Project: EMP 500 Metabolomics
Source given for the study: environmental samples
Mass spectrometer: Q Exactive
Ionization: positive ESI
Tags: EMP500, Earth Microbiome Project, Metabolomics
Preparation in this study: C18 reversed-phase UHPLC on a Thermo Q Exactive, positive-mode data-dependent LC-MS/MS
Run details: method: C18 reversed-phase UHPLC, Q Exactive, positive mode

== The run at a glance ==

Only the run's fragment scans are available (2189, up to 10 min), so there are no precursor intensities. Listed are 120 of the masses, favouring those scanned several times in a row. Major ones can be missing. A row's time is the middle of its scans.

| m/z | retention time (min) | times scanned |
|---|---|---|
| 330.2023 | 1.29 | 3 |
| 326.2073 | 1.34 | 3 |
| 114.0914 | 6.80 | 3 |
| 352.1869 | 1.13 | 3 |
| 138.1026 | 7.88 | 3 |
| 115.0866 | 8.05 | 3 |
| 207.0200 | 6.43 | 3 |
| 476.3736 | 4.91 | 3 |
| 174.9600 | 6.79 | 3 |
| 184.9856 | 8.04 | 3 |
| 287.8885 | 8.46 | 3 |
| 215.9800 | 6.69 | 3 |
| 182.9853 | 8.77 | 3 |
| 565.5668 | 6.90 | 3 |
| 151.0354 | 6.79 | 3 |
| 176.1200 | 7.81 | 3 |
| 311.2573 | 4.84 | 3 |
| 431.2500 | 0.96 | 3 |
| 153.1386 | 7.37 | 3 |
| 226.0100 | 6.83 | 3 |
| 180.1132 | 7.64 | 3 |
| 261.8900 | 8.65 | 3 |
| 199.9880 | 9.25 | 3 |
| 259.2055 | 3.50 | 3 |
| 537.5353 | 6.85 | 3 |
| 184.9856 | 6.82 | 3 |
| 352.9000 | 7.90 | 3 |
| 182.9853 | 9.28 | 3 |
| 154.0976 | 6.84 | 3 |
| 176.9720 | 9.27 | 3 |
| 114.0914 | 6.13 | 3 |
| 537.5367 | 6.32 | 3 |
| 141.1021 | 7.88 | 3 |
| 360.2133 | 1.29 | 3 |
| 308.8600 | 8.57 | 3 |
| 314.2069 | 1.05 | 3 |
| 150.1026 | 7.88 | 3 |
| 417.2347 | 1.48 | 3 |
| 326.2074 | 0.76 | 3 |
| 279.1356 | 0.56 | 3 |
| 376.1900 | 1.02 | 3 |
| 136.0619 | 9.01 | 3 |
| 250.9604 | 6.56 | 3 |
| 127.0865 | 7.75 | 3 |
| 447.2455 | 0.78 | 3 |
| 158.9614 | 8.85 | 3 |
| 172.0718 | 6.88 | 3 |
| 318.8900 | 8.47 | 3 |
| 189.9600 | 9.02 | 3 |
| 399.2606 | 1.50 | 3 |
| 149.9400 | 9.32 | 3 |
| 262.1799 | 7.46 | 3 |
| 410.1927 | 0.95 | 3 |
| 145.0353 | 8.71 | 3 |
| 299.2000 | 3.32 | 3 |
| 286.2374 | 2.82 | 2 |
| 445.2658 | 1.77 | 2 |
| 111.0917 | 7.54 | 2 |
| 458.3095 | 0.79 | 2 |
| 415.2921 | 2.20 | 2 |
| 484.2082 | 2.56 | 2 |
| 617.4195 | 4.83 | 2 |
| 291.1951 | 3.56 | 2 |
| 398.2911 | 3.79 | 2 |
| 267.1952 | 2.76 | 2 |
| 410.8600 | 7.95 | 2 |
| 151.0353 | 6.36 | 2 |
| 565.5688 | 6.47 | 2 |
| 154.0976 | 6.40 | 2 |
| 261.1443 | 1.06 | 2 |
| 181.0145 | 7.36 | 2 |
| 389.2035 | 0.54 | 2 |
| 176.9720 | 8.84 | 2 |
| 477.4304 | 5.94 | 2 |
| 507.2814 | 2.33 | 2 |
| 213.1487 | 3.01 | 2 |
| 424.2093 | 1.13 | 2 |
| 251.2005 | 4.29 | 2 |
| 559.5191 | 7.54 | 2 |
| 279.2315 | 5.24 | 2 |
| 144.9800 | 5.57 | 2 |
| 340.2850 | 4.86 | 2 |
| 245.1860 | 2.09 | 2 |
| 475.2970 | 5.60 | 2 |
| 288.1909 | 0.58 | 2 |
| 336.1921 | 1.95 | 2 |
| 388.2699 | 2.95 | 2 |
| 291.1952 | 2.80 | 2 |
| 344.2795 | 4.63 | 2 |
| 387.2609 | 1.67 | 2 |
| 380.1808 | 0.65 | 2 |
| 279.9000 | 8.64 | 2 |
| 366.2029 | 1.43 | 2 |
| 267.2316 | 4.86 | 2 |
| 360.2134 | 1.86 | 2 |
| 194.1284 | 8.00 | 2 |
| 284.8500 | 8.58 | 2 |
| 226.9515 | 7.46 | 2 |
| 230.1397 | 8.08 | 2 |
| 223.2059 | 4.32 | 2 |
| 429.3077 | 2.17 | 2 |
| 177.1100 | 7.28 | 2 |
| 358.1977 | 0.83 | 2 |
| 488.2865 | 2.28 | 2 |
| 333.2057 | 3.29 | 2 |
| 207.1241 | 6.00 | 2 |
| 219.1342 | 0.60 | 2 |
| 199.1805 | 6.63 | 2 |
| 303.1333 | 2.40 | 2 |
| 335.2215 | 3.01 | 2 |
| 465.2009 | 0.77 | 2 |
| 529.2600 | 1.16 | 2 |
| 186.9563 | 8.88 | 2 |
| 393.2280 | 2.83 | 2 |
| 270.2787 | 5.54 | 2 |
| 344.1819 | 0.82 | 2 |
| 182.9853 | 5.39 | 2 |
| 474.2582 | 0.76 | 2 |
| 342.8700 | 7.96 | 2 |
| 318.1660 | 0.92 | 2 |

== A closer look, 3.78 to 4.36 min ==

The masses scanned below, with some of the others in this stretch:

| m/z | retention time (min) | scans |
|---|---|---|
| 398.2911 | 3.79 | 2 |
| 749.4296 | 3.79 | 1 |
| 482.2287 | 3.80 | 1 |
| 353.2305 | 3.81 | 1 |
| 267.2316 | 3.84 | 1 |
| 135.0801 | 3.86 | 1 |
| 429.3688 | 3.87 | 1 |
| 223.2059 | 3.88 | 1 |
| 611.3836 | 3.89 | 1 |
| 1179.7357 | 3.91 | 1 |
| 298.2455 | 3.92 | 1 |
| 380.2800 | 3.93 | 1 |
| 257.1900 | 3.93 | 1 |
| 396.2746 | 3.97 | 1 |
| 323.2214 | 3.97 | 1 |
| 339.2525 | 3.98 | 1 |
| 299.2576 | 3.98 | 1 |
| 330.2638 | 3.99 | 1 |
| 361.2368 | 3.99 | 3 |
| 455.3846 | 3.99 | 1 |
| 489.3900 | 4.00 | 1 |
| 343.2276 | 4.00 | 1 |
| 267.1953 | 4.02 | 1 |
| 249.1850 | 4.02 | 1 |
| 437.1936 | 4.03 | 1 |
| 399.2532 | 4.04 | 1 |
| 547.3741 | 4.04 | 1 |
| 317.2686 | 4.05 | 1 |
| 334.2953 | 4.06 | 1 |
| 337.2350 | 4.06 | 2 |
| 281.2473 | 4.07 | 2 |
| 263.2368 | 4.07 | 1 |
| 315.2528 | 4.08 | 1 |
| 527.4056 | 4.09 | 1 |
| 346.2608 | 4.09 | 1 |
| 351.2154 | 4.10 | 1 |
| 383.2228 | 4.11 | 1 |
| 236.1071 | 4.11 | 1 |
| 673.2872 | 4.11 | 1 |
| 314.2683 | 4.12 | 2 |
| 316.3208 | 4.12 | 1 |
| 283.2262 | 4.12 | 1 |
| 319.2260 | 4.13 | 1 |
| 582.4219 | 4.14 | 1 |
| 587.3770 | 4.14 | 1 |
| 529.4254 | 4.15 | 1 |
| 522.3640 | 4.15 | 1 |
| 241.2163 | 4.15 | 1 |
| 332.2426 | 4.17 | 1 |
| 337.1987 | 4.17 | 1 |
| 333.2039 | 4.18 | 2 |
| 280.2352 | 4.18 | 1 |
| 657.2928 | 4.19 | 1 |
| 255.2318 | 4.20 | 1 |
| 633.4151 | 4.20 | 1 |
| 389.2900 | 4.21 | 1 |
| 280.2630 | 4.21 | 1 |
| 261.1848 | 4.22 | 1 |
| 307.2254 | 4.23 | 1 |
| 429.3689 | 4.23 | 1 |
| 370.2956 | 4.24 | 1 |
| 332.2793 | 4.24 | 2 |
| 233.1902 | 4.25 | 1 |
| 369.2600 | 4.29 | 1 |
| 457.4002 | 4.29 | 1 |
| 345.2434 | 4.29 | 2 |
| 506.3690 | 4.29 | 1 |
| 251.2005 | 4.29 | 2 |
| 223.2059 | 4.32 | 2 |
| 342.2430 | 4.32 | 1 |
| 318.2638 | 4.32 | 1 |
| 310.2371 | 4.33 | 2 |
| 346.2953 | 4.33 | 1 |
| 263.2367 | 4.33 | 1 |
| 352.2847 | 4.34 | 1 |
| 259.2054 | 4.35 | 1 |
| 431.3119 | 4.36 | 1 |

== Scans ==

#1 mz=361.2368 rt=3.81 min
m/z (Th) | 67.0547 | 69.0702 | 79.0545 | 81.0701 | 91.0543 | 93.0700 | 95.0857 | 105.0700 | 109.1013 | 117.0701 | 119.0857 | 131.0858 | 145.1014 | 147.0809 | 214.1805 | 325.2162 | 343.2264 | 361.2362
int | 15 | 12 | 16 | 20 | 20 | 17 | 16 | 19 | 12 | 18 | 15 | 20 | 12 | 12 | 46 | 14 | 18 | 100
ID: Likely formula C22H32O4 ([M+H]+, ion C22H33O4+).
Assigned peaks: 67.0547 = C5H7+ | 69.0702 = C5H9+ | 79.0545 = C6H7+ | 81.0701 = C6H9+ | 91.0543 = C7H7+ | 93.0700 = C7H9+ | 95.0857 = C7H11+ | 105.0700 = C8H9+ | 109.1013 = C8H13+ | 117.0701 = C9H9+ | 119.0857 = C9H11+ | 131.0858 = C10H11+ | 145.1014 = C11H13+ | 147.0809 = C10H11O+ | 325.2162 = C22H29O2+ | 343.2264 = C22H31O3+ | 361.2362 = C22H33O4+ (precursor)
Chance of each structure for C22H32O4 [M+H]+: Iloprost, CC#CCC(C)C(O)C=CC1C(O)CC2CC(=CCCCC(=O)O)CC21 (0.27) | other (0.73)

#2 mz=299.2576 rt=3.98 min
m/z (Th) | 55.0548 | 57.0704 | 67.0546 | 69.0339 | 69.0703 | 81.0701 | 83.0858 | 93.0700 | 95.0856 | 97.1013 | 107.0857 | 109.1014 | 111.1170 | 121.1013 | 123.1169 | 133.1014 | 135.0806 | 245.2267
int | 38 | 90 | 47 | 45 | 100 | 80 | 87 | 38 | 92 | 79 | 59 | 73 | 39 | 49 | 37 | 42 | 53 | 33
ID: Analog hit: FA 18:2;O | [M+H]+ | delta +2.0157 | +H2. Ion C18H35O3+, neutral C18H34O3. The scaffold is a hypothesis.
Assigned peaks: 55.0548 = C4H7+ | 57.0704 = C4H9+ | 67.0546 = C5H7+ | 69.0339 = C4H5O+ | 69.0703 = C5H9+ | 81.0701 = C6H9+ | 83.0858 = C6H11+ | 93.0700 = C7H9+ | 95.0856 = C7H11+ | 97.1013 = C7H13+ | 107.0857 = C8H11+ | 109.1014 = C8H13+ | 111.1170 = C8H15+ | 121.1013 = C9H13+ | 123.1169 = C9H15+ | 133.1014 = C10H13+ | 135.0806 = C9H11O+ | 245.2267 = C18H29+

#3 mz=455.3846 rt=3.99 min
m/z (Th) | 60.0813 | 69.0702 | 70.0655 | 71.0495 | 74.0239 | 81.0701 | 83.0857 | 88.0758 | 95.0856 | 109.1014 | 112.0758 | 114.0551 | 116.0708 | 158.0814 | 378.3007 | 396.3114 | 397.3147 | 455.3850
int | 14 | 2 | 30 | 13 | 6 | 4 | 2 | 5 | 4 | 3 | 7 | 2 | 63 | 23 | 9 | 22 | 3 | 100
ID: Composition C26H51N2O4+; not identified further. Class: Carboxylic acids and derivatives.
Assigned peaks: 60.0813 = C3H10N+ | 70.0655 = C4H8N+ | 71.0495 = C4H7O+ | 74.0239 = C2H4NO2+ | 81.0701 = C6H9+ | 88.0758 = C4H10NO+ | 95.0856 = C7H11+ | 109.1014 = C8H13+ | 112.0758 = C6H10NO+ | 116.0708 = C5H10NO2+ | 158.0814 = C7H12NO3+ | 378.3007 = C23H40NO3+ | 396.3114 = C23H42NO4+ | 455.3850 = C26H51N2O4+ (precursor)

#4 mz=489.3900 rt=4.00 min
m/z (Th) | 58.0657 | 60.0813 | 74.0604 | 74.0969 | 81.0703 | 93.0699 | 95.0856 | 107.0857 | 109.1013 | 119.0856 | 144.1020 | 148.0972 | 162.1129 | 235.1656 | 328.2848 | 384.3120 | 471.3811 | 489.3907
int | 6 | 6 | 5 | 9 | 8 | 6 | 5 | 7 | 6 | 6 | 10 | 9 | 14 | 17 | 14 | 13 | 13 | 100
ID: Ion formula probably C26H53N2O6+.
Assigned peaks: 58.0657 = C3H8N+ | 60.0813 = C3H10N+ | 74.0604 = C3H8NO+ | 74.0969 = C4H12N+ | 81.0703 = C6H9+ | 93.0699 = C7H9+ | 95.0856 = C7H11+ | 107.0857 = C8H11+ | 109.1013 = C8H13+ | 119.0856 = C9H11+ | 144.1020 = C7H14NO2+ | 148.0972 = C6H14NO3+ | 162.1129 = C7H16NO3+ | 235.1656 = C10H23N2O4+ | 328.2848 = C19H38NO3+ | 384.3120 = C22H42NO4+ | 471.3811 = C26H51N2O5+ | 489.3907 = C26H53N2O6+ (precursor)

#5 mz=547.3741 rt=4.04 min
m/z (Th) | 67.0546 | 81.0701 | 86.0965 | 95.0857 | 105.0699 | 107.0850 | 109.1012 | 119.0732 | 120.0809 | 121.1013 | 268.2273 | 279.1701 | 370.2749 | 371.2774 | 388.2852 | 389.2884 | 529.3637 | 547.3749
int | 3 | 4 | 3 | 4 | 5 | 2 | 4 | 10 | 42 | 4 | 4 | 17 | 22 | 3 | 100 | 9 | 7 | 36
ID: Likely formula C31H50N2O6 ([M+H]+, ion C31H51N2O6+). Class: Carboxylic acids and derivatives.
Assigned peaks: 81.0701 = C6H9+ | 95.0857 = C7H11+ | 105.0699 = C8H9+ | 120.0809 = C8H10N+ | 268.2273 = C16H30NO2+ | 279.1701 = C15H23N2O3+ | 370.2749 = C24H36NO2+ | 388.2852 = C24H38NO3+ | 529.3637 = C31H49N2O5+ | 547.3749 = C31H51N2O6+ (precursor)

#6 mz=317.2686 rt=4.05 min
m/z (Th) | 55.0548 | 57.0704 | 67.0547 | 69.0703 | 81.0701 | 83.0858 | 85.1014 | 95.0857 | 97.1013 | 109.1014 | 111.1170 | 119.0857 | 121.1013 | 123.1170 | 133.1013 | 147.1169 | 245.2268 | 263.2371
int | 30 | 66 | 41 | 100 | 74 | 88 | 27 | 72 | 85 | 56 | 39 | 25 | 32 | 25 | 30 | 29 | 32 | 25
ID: Tentative: 9,10-Dihydroxystearic acid (C18H36O4, [M+H]+), CCCCCCCCC(O)C(O)CCCCCCCC(=O)O, or a close isomer. In shorthand, FA 18:0;O2. Chain, branch and double-bond positions are not determined. Belongs to Lipids and lipid-like molecules > Fatty Acyls.
Assigned peaks: 55.0548 = C4H7+ | 57.0704 = C4H9+ | 67.0547 = C5H7+ | 69.0703 = C5H9+ | 81.0701 = C6H9+ | 83.0858 = C6H11+ | 95.0857 = C7H11+ | 97.1013 = C7H13+ | 109.1014 = C8H13+ | 263.2371 = C18H31O+

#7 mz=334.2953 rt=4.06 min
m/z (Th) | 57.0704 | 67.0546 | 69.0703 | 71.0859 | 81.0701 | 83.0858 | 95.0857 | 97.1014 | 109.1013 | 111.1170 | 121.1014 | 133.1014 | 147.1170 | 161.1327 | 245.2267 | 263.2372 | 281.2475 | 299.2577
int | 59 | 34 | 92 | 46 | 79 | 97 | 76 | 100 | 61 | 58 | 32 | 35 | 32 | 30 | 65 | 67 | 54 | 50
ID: Elutes with scan 6, and together they fit one molecule, C18H36O4, as [M+H]+ there and [M+NH4]+ here. Level 3: C18H36O4 | [M+NH4]+ | 9,10-Dihydroxystearic acid or isomer | CCCCCCCCC(O)C(O)CCCCCCCC(=O)O Shorthand FA 18:0;O2. Chain, branch and double-bond positions are not determined. Belongs to Fatty Acyls.
Assigned peaks: 57.0704 = C4H9+ | 67.0546 = C5H7+ | 69.0703 = C5H9+ | 71.0859 = C5H11+ | 81.0701 = C6H9+ | 83.0858 = C6H11+ | 95.0857 = C7H11+ | 97.1014 = C7H13+ | 109.1013 = C8H13+ | 245.2267 = C18H29+ | 263.2372 = C18H31O+ | 281.2475 = C18H33O2+ | 299.2577 = C18H35O3+

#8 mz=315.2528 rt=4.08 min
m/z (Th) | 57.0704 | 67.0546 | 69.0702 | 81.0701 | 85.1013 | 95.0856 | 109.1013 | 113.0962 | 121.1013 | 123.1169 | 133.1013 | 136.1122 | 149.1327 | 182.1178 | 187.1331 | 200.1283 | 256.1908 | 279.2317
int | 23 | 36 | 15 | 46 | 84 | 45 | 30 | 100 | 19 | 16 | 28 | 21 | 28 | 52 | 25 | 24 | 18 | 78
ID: [M+H]+ of C18H34O4. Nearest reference: FA 18:1;O2; the fit is partial. Compound class: fatty acid.
Assigned peaks: 57.0704 = C4H9+ | 67.0546 = C5H7+ | 69.0702 = C5H9+ | 81.0701 = C6H9+ | 85.1013 = C6H13+ | 95.0856 = C7H11+ | 109.1013 = C8H13+ | 113.0962 = C7H13O+ | 121.1013 = C9H13+ | 123.1169 = C9H15+ | 133.1013 = C10H13+ | 149.1327 = C11H17+ | 187.1331 = C10H19O3+ | 279.2317 = C18H31O2+

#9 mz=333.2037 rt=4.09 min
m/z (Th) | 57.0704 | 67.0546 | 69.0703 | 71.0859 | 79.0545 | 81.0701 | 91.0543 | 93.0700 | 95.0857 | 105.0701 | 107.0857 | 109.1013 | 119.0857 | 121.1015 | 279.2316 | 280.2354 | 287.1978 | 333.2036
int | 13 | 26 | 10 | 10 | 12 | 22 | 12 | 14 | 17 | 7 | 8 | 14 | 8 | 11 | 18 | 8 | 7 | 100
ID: Ion formula probably C18H30NaO4+.
Assigned peaks: 57.0704 = C4H9+ | 67.0546 = C5H7+ | 69.0703 = C5H9+ | 71.0859 = C5H11+ | 79.0545 = C6H7+ | 81.0701 = C6H9+ | 91.0543 = C7H7+ | 93.0700 = C7H9+ | 95.0857 = C7H11+ | 105.0701 = C8H9+ | 107.0857 = C8H11+ | 109.1013 = C8H13+ | 119.0857 = C9H11+ | 121.1015 = C9H13+ | 287.1978 = C17H28NaO2+ | 333.2036 = C18H30NaO4+ (precursor)

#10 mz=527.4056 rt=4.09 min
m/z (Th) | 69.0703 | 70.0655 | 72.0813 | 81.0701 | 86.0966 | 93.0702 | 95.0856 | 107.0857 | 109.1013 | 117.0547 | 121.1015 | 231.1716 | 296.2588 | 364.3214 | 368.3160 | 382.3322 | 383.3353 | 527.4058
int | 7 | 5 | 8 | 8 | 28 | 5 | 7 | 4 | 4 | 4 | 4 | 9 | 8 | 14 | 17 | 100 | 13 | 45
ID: Likely formula C29H54N2O6 ([M+H]+, ion C29H55N2O6+). Class: Carboxylic acids and derivatives.
Assigned peaks: 69.0703 = C5H9+ | 70.0655 = C4H8N+ | 72.0813 = C4H10N+ | 81.0701 = C6H9+ | 86.0966 = C5H12N+ | 93.0702 = C7H9+ | 95.0856 = C7H11+ | 107.0857 = C8H11+ | 109.1013 = C8H13+ | 117.0547 = C5H9O3+ | 121.1015 = C9H13+ | 231.1716 = C11H23N2O3+ | 296.2588 = C18H34NO2+ | 364.3214 = C23H42NO2+ | 368.3160 = C22H42NO3+ | 382.3322 = C23H44NO3+ | 527.4058 = C29H55N2O6+ (precursor)
Chance of each structure for C29H54N2O6 [M+H]+: CCC(C)C(NC(=O)CCCCCCCCCCCCCCCCC(=O)O)C(=O)NC(C(=O)O)C(C)C (in silico) (0.13) | other (0.87)

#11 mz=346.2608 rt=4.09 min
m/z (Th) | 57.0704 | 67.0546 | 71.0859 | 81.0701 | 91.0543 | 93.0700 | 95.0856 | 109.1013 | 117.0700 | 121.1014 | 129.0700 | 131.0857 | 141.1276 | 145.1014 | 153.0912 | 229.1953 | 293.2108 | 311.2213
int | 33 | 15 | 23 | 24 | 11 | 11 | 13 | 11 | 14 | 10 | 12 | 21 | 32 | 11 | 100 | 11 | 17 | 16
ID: Ion formula probably C18H36NO5+. This ion alone may not settle the call.
Assigned peaks: 57.0704 = C4H9+ | 67.0546 = C5H7+ | 71.0859 = C5H11+ | 81.0701 = C6H9+ | 91.0543 = C7H7+ | 93.0700 = C7H9+ | 95.0856 = C7H11+ | 109.1013 = C8H13+ | 117.0700 = C9H9+ | 121.1014 = C9H13+ | 129.0700 = C10H9+ | 131.0857 = C10H11+ | 141.1276 = C9H17O+ | 145.1014 = C11H13+ | 153.0912 = C9H13O2+ | 229.1953 = C17H25+ | 293.2108 = C18H29O3+ | 311.2213 = C18H31O4+

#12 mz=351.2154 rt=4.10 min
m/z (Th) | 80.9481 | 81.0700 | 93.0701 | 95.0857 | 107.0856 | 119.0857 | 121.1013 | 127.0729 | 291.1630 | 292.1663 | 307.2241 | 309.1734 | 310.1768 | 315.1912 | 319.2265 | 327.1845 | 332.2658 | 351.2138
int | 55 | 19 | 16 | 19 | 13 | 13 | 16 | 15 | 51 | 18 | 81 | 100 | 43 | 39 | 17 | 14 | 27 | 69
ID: By mass alone: 121.1013 C9H13+, 119.0857 C9H11+, 107.0856 C8H11+, 95.0857 C7H11+, 93.0701 C7H9+, 81.0700 C6H9+. No formula scored well. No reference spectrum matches.

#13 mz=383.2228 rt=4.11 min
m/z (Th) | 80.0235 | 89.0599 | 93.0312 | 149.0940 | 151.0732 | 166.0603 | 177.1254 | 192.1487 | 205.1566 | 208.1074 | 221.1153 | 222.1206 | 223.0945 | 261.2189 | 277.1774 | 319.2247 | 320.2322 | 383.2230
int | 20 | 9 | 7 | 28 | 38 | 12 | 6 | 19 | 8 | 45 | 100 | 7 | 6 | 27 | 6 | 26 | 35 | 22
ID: Ion formula probably C22H32NaO4+.
Assigned peaks: 93.0312 = C4H6NaO+ | 149.0940 = C8H14NaO+ | 151.0732 = C7H12NaO2+ | 177.1254 = C10H18NaO+ | 205.1566 = C12H22NaO+ | 221.1153 = C11H18NaO3+ | 223.0945 = C10H16NaO4+ | 277.1774 = C15H26NaO3+ | 383.2230 = C22H32NaO4+ (precursor)

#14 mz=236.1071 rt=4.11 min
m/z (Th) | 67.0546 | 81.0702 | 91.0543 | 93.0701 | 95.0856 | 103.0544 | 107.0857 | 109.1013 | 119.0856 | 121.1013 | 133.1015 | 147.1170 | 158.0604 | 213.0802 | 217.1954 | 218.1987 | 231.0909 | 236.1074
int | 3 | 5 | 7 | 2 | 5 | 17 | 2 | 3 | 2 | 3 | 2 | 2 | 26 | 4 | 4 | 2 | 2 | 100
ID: Likely formula C16H13NO ([M+H]+, ion C16H14NO+).
Assigned peaks: 67.0546 = C5H7+ | 81.0702 = C6H9+ | 91.0543 = C7H7+ | 93.0701 = C7H9+ | 103.0544 = C8H7+ | 158.0604 = C10H8NO+ | 236.1074 = C16H14NO+ (precursor)

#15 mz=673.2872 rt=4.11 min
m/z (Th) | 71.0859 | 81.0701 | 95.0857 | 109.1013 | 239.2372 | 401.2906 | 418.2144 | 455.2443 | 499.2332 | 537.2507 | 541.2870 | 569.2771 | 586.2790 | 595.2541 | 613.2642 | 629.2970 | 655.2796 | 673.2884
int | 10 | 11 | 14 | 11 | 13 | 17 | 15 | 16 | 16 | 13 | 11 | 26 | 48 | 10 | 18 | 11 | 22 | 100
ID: Neutral losses: H2O to 655.2796, CO2 to 629.2970, C2H4O2 to 613.2642. By mass alone: 109.1013 C8H13+, 95.0857 C7H11+, 81.0701 C6H9+, 71.0859 C5H11+. Tentative formulas, best first: C37H45N4O4S2+, score 0.09. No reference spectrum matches.

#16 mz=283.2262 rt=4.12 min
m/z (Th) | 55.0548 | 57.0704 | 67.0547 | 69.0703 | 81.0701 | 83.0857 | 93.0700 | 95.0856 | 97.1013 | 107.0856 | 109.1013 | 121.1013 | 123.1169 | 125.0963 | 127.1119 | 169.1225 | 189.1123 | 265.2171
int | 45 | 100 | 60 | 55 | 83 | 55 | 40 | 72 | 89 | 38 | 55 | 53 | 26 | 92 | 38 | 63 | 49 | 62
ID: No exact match. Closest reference: FA 18:2;O ([M+H]+ 297.2424), shifted by -14.0157 (-CH2). Ion C17H31O3+, neutral C17H30O3. Most simply one CH2 fewer (demethylated form or lower homolog), position undetermined. Treat the relationship as a lead only.
Assigned peaks: 55.0548 = C4H7+ | 57.0704 = C4H9+ | 67.0547 = C5H7+ | 69.0703 = C5H9+ | 81.0701 = C6H9+ | 83.0857 = C6H11+ | 93.0700 = C7H9+ | 95.0856 = C7H11+ | 97.1013 = C7H13+ | 107.0856 = C8H11+ | 109.1013 = C8H13+ | 121.1013 = C9H13+ | 123.1169 = C9H15+ | 125.0963 = C8H13O+ | 265.2171 = C17H29O2+

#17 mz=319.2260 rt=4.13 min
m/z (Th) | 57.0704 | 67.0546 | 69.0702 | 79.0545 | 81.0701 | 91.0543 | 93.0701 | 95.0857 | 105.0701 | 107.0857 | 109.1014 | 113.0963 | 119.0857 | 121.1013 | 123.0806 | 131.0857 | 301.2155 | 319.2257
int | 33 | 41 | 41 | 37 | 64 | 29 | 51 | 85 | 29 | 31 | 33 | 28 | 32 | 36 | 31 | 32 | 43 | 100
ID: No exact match. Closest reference: FA 18:4 ([M+H]+ 277.2162), shifted by +42.0106 (+C2H2O). Formula C20H30O3, [M+H]+. The formula is firmer than the structure.
Assigned peaks: 57.0704 = C4H9+ | 67.0546 = C5H7+ | 69.0702 = C5H9+ | 79.0545 = C6H7+ | 81.0701 = C6H9+ | 91.0543 = C7H7+ | 93.0701 = C7H9+ | 95.0857 = C7H11+ | 105.0701 = C8H9+ | 107.0857 = C8H11+ | 109.1014 = C8H13+ | 113.0963 = C7H13O+ | 119.0857 = C9H11+ | 121.1013 = C9H13+ | 123.0806 = C8H11O+ | 131.0857 = C10H11+ | 301.2155 = C20H29O2+ | 319.2257 = C20H31O3+ (precursor)

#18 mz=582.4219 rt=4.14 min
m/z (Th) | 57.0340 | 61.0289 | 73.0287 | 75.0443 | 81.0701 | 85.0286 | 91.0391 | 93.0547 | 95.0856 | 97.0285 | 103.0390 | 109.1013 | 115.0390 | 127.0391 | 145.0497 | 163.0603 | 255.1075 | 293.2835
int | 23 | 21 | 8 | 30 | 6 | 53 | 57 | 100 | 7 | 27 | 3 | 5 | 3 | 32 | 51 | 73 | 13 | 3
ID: By mass alone: 95.0856 C7H11+, 93.0547 C3H9O3+, 91.0391 C3H7O3+, 85.0286 C4H5O2+, 81.0701 C6H9+, 75.0443 C3H7O2+, 73.0287 C3H5O2+, 61.0289 C2H5O2+, 57.0340 C3H5O+. No formula scored well. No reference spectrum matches.

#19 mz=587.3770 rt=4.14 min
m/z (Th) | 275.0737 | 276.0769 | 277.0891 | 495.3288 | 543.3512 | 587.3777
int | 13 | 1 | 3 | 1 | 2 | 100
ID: Tentative formulas, best first: C35H55O5S+, score 0.19. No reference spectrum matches.

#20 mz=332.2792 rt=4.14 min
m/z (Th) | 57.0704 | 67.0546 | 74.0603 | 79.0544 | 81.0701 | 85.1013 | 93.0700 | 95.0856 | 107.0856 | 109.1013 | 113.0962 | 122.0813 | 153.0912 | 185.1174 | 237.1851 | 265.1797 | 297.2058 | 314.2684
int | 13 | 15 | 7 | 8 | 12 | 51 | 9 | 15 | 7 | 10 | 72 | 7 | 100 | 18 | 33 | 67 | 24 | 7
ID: Ion formula probably C18H38NO4+.
Assigned peaks: 57.0704 = C4H9+ | 67.0546 = C5H7+ | 74.0603 = C3H8NO+ | 79.0544 = C6H7+ | 81.0701 = C6H9+ | 85.1013 = C6H13+ | 93.0700 = C7H9+ | 95.0856 = C7H11+ | 107.0856 = C8H11+ | 109.1013 = C8H13+ | 113.0962 = C7H13O+ | 122.0813 = C4H12NO3+ | 153.0912 = C9H13O2+ | 237.1851 = C15H25O2+ | 314.2684 = C18H36NO3+

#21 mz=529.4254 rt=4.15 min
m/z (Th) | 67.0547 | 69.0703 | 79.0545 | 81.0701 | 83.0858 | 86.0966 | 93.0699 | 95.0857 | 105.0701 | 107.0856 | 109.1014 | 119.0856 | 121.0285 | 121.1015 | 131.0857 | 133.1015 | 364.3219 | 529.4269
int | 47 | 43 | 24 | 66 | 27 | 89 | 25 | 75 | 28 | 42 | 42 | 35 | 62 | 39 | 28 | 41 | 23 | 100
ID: By mass alone: 133.1015 C10H13+, 131.0857 C10H11+, 121.1015 C9H13+, 119.0856 C9H11+, 109.1014 C8H13+, 107.0856 C8H11+, 105.0701 C8H9+, 95.0857 C7H11+, 93.0699 C7H9+, 86.0966 C5H12N+, 83.0858 C6H11+, 81.0701 C6H9+, 79.0545 C6H7+, 69.0703 C5H9+, 67.0547 C5H7+. No formula scored well. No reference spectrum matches.

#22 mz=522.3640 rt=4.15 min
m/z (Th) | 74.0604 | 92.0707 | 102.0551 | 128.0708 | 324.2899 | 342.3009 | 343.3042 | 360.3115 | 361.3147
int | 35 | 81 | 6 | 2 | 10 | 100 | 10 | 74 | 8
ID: Tentatively the lipid HexCer 20:0;O3 (C26H51NO9, [M+H]+).
Assigned peaks: 74.0604 = C3H8NO+ | 92.0707 = C3H10NO2+ | 102.0551 = C4H8NO2+ | 324.2899 = C20H38NO2+ | 342.3009 = C20H40NO3+ | 360.3115 = C20H42NO4+

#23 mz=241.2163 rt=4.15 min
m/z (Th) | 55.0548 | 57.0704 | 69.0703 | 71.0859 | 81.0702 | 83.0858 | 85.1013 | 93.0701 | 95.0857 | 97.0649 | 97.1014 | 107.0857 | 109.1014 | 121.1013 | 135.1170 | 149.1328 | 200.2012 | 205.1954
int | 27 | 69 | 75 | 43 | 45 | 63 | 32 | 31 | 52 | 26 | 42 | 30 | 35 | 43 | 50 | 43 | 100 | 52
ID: Composition C15H29O2+; not identified further.
Assigned peaks: 55.0548 = C4H7+ | 57.0704 = C4H9+ | 69.0703 = C5H9+ | 71.0859 = C5H11+ | 81.0702 = C6H9+ | 83.0858 = C6H11+ | 85.1013 = C6H13+ | 93.0701 = C7H9+ | 95.0857 = C7H11+ | 97.0649 = C6H9O+ | 97.1014 = C7H13+ | 107.0857 = C8H11+ | 109.1014 = C8H13+ | 121.1013 = C9H13+ | 205.1954 = C15H25+

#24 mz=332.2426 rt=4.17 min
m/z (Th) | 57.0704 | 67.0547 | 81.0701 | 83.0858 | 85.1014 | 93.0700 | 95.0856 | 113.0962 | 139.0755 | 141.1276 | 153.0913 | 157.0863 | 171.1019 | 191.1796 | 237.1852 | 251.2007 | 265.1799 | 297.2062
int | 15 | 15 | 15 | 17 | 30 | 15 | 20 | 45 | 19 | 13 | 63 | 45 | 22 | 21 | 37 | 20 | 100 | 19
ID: Likely formula C17H30O5 ([M+NH4]+, ion C17H34NO5+). This scan alone may not settle the call.
Assigned peaks: 57.0704 = C4H9+ | 67.0547 = C5H7+ | 81.0701 = C6H9+ | 83.0858 = C6H11+ | 85.1014 = C6H13+ | 93.0700 = C7H9+ | 95.0856 = C7H11+ | 113.0962 = C7H13O+ | 139.0755 = C8H11O2+ | 141.1276 = C9H17O+ | 153.0913 = C9H13O2+ | 157.0863 = C8H13O3+ | 171.1019 = C9H15O3+ | 191.1796 = C14H23+ | 237.1852 = C15H25O2+ | 251.2007 = C16H27O2+ | 265.1799 = C16H25O3+ | 297.2062 = C17H29O4+

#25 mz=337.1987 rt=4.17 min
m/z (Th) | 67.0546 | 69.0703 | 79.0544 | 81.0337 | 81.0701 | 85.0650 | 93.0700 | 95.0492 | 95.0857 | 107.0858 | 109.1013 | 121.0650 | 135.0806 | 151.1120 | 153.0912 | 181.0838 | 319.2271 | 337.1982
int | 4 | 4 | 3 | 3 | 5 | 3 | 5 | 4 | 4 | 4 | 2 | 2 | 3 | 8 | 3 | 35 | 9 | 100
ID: Comes out with scan 24, and the two masses fit one molecule, C17H30O5, as [M+NH4]+ there and [M+Na]+ here. Going by this scan only: Ion formula probably C22H26NO2+. What was isolated is the M+1 isotope of that ion.

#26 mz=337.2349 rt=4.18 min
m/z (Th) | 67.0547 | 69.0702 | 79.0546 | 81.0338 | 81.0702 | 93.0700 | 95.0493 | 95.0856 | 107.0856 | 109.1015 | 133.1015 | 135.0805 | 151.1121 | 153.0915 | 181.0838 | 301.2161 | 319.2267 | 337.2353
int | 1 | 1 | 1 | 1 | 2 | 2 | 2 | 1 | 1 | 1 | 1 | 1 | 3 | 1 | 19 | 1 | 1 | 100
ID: Appears at about the same time as scan 8, and the two masses fit one molecule, C18H34O4, as [M+H]+ there and [M+Na]+ here. So this ion is probably C18H34NaO4+.
Assigned peaks: 67.0547 = C5H7+ | 69.0702 = C5H9+ | 79.0546 = C6H7+ | 81.0338 = C5H5O+ | 81.0702 = C6H9+ | 93.0700 = C7H9+ | 95.0493 = C6H7O+ | 95.0856 = C7H11+ | 107.0856 = C8H11+ | 109.1015 = C8H13+ | 133.1015 = C10H13+ | 135.0805 = C9H11O+ | 151.1121 = C10H15O+ | 153.0915 = C9H13O2+ | 181.0838 = C8H14NaO3+ | 319.2267 = C18H32NaO3+ | 337.2353 = C18H34NaO4+ (precursor)

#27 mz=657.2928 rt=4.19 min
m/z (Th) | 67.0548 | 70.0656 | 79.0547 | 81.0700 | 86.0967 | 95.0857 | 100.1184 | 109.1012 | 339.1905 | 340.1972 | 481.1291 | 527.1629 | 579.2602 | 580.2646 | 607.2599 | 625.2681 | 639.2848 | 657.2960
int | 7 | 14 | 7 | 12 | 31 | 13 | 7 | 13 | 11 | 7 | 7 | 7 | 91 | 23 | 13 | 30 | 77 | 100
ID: Likely formula C36H40N4O8 ([M+H]+, ion C36H41N4O8+). Class: Tetrapyrroles and derivatives.
Assigned peaks: 67.0548 = C5H7+ | 70.0656 = C4H8N+ | 79.0547 = C6H7+ | 81.0700 = C6H9+ | 86.0967 = C5H12N+ | 95.0857 = C7H11+ | 109.1012 = C8H13+ | 339.1905 = C17H27N2O5+ | 340.1972 = C14H30NO8+ | 481.1291 = C29H21O7+ | 579.2602 = C34H35N4O5+ | 607.2599 = C35H35N4O6+ | 625.2681 = C35H37N4O7+ | 639.2848 = C36H39N4O7+ | 657.2960 = C36H41N4O8+ (precursor)
Chance of each structure for C36H40N4O8 [M+H]+: Cc1c2[nH]c(c1CCC(=O)O)C=c1[nH]c(c(CCC(=O)O)c1C)=Cc1[nH]c(c(CCC(=O)O)c1C)C=c1[nH]c(c(CCC(=O)O)c1C)=C2 (0.21) | C=CC1=C(C)C(=CC2=NC(=C3c4[nH]c(Cc5[nH]c(C=O)c(C=O)c5CC)c(C)c4C(O)C3C(=O)OC)C(CCC(=O)OC)C2C)NC1=O (in silico) (0.03) | C=CC1=C(C)C(=CC2=NC(=C3c4[nH]c(Cc5[nH]c(C(=O)O)c(C)c5CC)c(C)c4C(=O)C3C(=O)OC)C(CCC(=O)OC)C2C)NC1=O (in silico) (0.03) | other (0.73)

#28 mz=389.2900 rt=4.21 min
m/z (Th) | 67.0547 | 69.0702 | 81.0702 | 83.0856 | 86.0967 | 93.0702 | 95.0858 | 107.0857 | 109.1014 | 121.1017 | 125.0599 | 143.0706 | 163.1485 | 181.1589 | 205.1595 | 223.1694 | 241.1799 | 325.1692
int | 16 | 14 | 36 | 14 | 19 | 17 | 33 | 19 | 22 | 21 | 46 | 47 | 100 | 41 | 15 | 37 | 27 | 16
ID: By mass alone: 163.1485 C12H19+, 121.1017 C9H13+, 109.1014 C8H13+, 107.0857 C8H11+, 95.0858 C7H11+, 93.0702 C7H9+, 86.0967 C5H12N+, 83.0856 C6H11+, 81.0702 C6H9+, 69.0702 C5H9+, 67.0547 C5H7+. No formula scored well. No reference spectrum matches.

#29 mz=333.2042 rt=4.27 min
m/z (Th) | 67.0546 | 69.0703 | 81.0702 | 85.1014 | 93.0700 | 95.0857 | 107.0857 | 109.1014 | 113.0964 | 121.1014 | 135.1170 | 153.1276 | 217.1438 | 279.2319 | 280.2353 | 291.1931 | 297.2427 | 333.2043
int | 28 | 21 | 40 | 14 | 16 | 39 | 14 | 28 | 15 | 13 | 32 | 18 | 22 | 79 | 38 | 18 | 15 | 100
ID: Likely formula C18H30O4 ([M+Na]+, ion C18H30NaO4+). This scan alone may not settle the call.
Assigned peaks: 67.0546 = C5H7+ | 69.0703 = C5H9+ | 81.0702 = C6H9+ | 85.1014 = C6H13+ | 93.0700 = C7H9+ | 95.0857 = C7H11+ | 107.0857 = C8H11+ | 109.1014 = C8H13+ | 113.0964 = C7H13O+ | 121.1014 = C9H13+ | 135.1170 = C10H15+ | 153.1276 = C10H17O+ | 217.1438 = C11H21O4+ | 291.1931 = C16H28NaO3+ | 333.2043 = C18H30NaO4+ (precursor)

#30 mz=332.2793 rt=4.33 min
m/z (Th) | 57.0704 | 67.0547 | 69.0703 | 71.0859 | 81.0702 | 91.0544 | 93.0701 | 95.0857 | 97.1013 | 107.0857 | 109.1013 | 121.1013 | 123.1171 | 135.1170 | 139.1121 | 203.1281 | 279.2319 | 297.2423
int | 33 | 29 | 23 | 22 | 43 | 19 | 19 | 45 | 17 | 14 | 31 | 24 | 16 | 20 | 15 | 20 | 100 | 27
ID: Tentatively the lipid FA 18:1;O2 (C18H34O4, [M+NH4]+).
Assigned peaks: 57.0704 = C4H9+ | 67.0547 = C5H7+ | 69.0703 = C5H9+ | 71.0859 = C5H11+ | 81.0702 = C6H9+ | 91.0544 = C7H7+ | 93.0701 = C7H9+ | 95.0857 = C7H11+ | 97.1013 = C7H13+ | 107.0857 = C8H11+ | 109.1013 = C8H13+ | 121.1013 = C9H13+ | 123.1171 = C9H15+ | 135.1170 = C10H15+ | 139.1121 = C9H15O+ | 203.1281 = C10H19O4+ | 279.2319 = C18H31O2+ | 297.2423 = C18H33O3+

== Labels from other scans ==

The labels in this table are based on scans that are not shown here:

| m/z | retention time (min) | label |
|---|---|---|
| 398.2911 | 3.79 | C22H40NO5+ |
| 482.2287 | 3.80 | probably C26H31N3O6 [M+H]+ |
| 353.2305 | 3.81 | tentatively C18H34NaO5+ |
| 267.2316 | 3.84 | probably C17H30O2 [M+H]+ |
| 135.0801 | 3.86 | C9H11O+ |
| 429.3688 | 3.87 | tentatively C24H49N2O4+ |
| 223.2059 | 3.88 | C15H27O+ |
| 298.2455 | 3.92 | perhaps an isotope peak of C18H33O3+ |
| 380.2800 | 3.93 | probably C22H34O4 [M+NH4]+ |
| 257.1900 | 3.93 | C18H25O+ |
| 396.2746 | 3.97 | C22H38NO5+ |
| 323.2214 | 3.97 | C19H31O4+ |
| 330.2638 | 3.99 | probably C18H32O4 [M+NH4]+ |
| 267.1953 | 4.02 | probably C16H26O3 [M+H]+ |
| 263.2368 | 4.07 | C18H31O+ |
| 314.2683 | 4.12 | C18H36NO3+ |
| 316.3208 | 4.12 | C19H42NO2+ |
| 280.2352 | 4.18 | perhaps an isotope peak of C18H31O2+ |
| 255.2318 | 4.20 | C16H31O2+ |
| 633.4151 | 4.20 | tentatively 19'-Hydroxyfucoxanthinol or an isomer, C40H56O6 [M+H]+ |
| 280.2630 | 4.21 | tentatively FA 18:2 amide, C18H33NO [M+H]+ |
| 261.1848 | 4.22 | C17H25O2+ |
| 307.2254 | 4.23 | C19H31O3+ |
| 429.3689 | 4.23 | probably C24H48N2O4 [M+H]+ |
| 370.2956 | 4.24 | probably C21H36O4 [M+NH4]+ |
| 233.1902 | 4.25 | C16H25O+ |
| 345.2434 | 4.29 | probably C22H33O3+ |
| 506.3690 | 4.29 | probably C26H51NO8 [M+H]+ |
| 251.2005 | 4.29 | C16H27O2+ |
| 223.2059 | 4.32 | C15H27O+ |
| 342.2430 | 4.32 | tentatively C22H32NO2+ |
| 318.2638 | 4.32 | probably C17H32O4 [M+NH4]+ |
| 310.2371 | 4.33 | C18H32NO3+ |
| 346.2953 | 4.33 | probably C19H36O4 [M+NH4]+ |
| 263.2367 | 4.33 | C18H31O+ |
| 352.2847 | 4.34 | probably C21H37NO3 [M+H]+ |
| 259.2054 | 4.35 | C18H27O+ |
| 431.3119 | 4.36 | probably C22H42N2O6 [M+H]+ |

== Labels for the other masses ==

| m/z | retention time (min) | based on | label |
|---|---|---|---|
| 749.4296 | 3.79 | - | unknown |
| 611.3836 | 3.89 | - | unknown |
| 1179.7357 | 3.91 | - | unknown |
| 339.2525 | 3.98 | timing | probably [M+Na]+ of the molecule that gives 317.2686 (tentatively 9,10-Dihydroxystearic acid or an isomer) |
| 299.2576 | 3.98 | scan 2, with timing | probably [M+H-H2O]+ of the molecule that gives 317.2686 (tentatively 9,10-Dihydroxystearic acid or an isomer) |
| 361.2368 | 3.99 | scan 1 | probably C22H32O4 [M+H]+ |
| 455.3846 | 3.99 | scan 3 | C26H51N2O4+ |
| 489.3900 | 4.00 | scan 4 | tentatively C26H53N2O6+ |
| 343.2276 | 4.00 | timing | probably [M+H-H2O]+ of the molecule that gives 361.2368 (C22H32O4) |
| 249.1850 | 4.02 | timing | probably [M+H-H2O]+ of the molecule that gives 267.1953 (C16H26O3) |
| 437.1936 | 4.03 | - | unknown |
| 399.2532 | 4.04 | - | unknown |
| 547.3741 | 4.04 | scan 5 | probably C31H50N2O6 [M+H]+ |
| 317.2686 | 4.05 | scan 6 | tentatively 9,10-Dihydroxystearic acid or an isomer, C18H36O4 [M+H]+ |
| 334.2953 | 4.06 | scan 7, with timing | probably [M+NH4]+ of the molecule that gives 317.2686 (tentatively 9,10-Dihydroxystearic acid or an isomer) |
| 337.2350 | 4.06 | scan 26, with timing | probably [M+Na]+ of the molecule that gives 315.2528 (tentatively FA 18:1;O2 or an isomer) |
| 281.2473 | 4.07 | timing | probably [M+H-2H2O]+ of the molecule that gives 317.2686 (tentatively 9,10-Dihydroxystearic acid or an isomer) |
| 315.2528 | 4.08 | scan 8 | tentatively FA 18:1;O2 or an isomer, C18H34O4 [M+H]+ |
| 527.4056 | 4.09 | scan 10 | probably C29H54N2O6 [M+H]+ |
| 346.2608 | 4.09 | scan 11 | tentatively C18H36NO5+ |
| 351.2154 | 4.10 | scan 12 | unknown |
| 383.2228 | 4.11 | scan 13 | tentatively C22H32NaO4+ |
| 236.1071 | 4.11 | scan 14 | probably C16H13NO [M+H]+ |
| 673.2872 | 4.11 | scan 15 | unknown |
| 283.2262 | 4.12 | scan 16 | probably C17H30O3 [M+H]+ |
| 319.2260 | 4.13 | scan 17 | probably C20H30O3 [M+H]+ |
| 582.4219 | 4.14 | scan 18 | unknown |
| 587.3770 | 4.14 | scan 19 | unknown |
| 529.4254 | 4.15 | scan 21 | unknown |
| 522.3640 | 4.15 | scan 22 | tentatively HexCer 20:0;O3, C26H51NO9 [M+H]+ |
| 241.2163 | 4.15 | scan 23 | C15H29O2+ |
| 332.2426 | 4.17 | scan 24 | probably C17H30O5 [M+NH4]+ |
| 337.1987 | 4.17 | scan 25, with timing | probably [M+Na]+ of the molecule that gives 332.2426 (C17H30O5) |
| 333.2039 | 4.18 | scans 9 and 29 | probably C18H30O4 [M+Na]+ |
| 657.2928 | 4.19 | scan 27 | probably C36H40N4O8 [M+H]+ |
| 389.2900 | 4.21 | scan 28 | unknown |
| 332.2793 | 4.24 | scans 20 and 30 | tentatively FA 18:1;O2, C18H34O4 [M+NH4]+ |
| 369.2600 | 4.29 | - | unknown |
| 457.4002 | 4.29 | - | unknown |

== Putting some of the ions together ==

- At 3.99 min, 2 masses probably come from one molecule, C22H32O4: 361.2368 [M+H]+ and 343.2276 [M+H-H2O]+.
- At 4.02 min, 2 masses probably come from one molecule, C16H26O3: 267.1953 [M+H]+ and 249.1850 [M+H-H2O]+.
- At 4.05 min, 5 masses probably come from one molecule, tentatively 9,10-Dihydroxystearic acid or an isomer (C18H36O4): 317.2686 [M+H]+, 339.2525 [M+Na]+, 334.2953 [M+NH4]+, 299.2576 [M+H-H2O]+ and 281.2473 [M+H-2H2O]+.
- At 4.08 min, 2 masses probably come from one molecule, tentatively FA 18:1;O2 or an isomer (C18H34O4): 315.2528 [M+H]+ and 337.2350 [M+Na]+.
- At 4.17 min, 2 masses probably come from one molecule, C17H30O5: 332.2426 [M+NH4]+ and 337.1987 [M+Na]+.